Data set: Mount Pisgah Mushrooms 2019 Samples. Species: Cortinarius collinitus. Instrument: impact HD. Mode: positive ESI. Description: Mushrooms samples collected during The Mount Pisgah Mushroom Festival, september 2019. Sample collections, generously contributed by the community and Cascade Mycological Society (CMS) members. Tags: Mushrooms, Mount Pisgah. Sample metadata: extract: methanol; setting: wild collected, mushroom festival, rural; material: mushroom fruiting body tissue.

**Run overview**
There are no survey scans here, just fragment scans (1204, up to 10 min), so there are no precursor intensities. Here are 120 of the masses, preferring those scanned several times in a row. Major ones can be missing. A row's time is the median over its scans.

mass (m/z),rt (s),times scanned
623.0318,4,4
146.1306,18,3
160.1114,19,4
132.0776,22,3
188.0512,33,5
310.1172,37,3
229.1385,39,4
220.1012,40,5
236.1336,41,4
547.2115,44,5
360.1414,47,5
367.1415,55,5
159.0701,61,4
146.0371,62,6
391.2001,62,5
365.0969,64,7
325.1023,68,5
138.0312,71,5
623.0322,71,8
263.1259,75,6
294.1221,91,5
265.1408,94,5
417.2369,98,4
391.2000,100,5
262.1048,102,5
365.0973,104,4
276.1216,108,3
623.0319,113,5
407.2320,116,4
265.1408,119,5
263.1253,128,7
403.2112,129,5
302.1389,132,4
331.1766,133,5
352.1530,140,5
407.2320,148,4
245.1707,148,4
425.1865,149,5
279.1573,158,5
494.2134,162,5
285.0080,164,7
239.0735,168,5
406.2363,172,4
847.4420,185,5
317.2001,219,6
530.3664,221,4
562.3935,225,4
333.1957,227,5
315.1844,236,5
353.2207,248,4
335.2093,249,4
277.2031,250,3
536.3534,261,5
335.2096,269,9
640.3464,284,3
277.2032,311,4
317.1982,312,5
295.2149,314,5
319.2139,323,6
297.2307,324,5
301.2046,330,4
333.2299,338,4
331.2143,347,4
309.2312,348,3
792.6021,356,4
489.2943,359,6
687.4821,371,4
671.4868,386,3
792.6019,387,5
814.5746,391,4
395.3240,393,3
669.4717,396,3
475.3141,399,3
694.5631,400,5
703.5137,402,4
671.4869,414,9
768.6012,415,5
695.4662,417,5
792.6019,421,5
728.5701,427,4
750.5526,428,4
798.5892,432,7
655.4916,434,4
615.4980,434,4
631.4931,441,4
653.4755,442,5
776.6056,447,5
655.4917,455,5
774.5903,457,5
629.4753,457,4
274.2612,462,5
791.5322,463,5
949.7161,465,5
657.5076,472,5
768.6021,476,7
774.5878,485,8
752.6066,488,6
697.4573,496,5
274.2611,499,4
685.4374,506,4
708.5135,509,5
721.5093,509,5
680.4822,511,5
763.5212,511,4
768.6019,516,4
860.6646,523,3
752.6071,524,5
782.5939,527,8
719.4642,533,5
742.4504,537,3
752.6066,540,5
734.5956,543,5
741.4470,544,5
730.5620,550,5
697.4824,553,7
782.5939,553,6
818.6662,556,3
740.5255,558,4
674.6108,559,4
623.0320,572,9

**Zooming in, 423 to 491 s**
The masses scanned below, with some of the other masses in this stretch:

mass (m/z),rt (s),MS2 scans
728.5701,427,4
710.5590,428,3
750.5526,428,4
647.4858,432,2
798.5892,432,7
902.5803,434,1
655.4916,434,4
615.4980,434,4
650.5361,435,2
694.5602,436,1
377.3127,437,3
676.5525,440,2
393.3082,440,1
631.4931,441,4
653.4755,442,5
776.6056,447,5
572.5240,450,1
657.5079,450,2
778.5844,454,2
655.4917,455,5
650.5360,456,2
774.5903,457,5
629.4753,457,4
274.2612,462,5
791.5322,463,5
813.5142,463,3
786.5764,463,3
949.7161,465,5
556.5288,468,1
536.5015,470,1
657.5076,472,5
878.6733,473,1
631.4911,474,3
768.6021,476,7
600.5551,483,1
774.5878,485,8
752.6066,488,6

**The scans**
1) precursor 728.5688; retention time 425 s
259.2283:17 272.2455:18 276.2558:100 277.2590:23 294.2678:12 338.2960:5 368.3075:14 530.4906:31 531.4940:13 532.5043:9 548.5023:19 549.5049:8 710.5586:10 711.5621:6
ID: Ion formula probably C41H78NO9+. A better scan would help confirm this.

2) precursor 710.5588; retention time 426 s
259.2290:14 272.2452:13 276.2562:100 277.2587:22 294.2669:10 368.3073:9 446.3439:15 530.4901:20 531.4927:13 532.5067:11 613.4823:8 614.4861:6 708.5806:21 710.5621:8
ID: Ion formula probably C41H76NO8+. A better scan would help confirm this. Much of the strong signal is not assigned to this ion.

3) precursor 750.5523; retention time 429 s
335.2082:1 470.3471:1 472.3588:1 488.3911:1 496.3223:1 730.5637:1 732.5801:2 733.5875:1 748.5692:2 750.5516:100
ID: Ion formula probably C43H76NO9+. A better scan would help confirm this.

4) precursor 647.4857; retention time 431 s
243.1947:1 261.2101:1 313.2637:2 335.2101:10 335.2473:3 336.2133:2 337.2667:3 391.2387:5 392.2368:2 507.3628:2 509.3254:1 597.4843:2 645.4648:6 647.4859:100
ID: No annotation.

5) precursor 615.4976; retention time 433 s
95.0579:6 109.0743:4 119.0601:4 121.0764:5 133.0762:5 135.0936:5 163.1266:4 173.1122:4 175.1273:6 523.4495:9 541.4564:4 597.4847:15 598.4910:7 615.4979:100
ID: Precursor loses H2O to 597.4847. Small ions: 133.0762 C8H9N2+, 121.0764 C7H9N2+, 119.0601 C7H7N2+.

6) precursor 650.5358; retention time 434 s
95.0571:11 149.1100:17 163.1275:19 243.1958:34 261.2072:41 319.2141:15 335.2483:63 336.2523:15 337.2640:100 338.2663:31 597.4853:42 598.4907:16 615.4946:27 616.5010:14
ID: Unassigned.

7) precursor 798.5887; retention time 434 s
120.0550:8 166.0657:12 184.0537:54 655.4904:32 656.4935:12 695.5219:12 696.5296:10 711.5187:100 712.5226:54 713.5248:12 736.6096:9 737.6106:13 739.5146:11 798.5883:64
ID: Precursor loses C3H9N to 739.5146. Small ions: 120.0550 C6H6N3+.

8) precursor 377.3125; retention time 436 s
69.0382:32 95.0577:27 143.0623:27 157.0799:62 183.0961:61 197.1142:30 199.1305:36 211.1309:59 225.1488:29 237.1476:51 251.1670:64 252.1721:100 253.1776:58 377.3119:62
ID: No annotation.

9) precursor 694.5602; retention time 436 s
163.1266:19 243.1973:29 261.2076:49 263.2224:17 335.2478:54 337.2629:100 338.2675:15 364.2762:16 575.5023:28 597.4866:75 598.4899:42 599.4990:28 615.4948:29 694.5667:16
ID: Unknown.

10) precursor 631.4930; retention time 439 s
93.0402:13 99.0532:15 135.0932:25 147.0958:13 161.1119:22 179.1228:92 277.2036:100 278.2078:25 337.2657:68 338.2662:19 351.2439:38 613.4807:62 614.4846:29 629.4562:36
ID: Precursor loses H2O to 613.4807.

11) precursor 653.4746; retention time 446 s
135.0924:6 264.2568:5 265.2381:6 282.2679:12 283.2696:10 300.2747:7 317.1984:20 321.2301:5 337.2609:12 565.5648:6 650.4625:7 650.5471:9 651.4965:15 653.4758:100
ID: Unknown.

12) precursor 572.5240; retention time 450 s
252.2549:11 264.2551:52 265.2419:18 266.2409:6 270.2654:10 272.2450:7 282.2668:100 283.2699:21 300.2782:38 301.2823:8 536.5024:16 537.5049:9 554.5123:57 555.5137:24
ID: Precursor loses H2O to 554.5123, 2 H2O to 536.5024.

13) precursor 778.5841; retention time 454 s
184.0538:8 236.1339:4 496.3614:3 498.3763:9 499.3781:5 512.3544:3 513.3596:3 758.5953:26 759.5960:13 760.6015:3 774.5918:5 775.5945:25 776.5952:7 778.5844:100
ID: Ion formula probably C43H81NNaO9+. This ion alone may not settle the call.

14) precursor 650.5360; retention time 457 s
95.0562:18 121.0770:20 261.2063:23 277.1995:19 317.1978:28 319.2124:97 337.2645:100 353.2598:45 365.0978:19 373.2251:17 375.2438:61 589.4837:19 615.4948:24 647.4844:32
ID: Ion formula probably C39H72NO6+. The call may need more than this one scan.

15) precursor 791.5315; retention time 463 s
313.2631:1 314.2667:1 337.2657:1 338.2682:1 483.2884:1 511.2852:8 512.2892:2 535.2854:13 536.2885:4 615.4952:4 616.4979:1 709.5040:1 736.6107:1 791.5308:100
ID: Ion formula probably C45H75O11+. This ion alone may not settle the call.

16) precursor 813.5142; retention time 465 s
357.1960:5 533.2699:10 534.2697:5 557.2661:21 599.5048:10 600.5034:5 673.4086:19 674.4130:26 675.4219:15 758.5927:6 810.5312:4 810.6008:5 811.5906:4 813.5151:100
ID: Ion formula probably C45H74NaO11+. A better scan would help confirm this.

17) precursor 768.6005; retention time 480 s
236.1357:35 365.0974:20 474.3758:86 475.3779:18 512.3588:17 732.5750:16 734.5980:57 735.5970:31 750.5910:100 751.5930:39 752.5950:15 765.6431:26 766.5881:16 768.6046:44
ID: Precursor loses H2O to 750.5910, 2 H2O to 732.5750.

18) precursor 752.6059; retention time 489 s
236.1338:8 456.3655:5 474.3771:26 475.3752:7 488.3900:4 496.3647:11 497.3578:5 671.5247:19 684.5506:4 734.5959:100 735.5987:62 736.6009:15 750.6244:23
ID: Ion formula probably C44H82NO8+. The call may need more than this one scan. Confidence 0.53.
Peaks:
- 474.3771: C26H52NO6+
- 496.3647: C28H50NO6+
- 671.5247: C42H71O6+
- 734.5959: C44H80NO7+ (loss of H2O)
- 735.5987: C44H81NO7+•

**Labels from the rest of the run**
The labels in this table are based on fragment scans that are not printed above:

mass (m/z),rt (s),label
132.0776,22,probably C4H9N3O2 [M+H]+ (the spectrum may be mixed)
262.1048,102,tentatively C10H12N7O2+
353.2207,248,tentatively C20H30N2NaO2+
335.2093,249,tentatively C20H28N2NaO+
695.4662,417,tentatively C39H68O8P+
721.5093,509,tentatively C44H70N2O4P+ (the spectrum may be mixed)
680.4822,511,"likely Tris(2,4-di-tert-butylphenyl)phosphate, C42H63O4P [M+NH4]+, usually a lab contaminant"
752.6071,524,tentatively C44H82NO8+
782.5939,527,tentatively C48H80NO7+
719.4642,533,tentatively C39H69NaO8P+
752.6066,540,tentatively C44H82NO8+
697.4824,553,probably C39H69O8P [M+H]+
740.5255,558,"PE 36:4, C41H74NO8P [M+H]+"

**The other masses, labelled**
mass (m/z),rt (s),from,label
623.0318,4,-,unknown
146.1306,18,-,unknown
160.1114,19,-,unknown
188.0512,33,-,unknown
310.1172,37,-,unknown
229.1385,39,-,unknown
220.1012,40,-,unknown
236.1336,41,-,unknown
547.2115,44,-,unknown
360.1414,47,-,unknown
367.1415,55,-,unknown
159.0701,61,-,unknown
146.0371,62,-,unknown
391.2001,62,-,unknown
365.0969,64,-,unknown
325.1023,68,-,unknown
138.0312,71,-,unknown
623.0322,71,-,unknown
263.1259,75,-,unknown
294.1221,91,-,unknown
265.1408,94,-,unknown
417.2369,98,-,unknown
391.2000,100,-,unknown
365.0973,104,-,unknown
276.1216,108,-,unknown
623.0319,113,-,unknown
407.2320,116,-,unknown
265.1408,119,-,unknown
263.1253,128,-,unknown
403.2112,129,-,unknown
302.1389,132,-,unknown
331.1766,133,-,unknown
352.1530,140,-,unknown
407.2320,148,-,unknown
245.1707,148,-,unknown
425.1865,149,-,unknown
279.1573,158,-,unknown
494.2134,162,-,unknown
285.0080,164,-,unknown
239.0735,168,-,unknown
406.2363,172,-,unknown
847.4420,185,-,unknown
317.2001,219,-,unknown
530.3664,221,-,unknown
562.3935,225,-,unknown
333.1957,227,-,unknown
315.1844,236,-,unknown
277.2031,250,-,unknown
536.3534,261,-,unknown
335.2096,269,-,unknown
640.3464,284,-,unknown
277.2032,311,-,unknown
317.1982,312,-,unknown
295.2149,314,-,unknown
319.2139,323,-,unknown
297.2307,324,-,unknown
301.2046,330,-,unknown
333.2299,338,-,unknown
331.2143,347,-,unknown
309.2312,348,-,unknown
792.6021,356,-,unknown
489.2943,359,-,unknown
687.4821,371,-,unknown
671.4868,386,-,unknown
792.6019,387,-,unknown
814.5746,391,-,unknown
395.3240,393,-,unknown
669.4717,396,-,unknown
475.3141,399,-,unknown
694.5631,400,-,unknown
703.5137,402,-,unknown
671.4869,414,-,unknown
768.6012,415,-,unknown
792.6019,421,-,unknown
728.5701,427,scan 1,tentatively C41H78NO9+
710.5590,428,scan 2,tentatively C41H76NO8+ (the spectrum may be mixed)
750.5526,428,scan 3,tentatively C43H76NO9+
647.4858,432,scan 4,unknown
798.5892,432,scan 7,unknown
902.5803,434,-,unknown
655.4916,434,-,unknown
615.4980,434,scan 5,unknown
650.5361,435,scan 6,unknown
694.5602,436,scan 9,unknown
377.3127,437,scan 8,unknown
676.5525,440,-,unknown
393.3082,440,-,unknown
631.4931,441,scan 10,unknown
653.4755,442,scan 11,unknown
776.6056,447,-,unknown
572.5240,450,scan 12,unknown
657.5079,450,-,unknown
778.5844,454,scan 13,tentatively C43H81NNaO9+
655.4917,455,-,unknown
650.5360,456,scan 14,tentatively C39H72NO6+
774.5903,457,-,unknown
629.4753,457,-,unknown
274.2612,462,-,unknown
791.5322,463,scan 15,tentatively C45H75O11+
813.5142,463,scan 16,tentatively C45H74NaO11+
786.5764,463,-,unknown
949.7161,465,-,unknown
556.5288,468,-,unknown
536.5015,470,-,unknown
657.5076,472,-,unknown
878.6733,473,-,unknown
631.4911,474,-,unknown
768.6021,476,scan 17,unknown
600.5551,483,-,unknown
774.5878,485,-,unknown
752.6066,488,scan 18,tentatively C44H82NO8+
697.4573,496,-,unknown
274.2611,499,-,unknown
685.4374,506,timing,"probably [M+Na]+ of the molecule that gives 680.4822 (likely Tris(2,4-di-tert-butylphenyl)phosphate), usually a lab contaminant"
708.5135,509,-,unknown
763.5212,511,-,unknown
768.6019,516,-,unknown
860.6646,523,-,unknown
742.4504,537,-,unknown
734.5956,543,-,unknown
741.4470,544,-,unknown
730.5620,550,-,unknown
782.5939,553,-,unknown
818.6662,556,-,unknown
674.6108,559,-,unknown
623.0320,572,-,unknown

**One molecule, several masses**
- At 511 s, 2 masses probably come from one molecule, likely Tris(2,4-di-tert-butylphenyl)phosphate (C42H63O4P), usually a lab contaminant: 680.4822 [M+NH4]+ and 685.4374 [M+Na]+.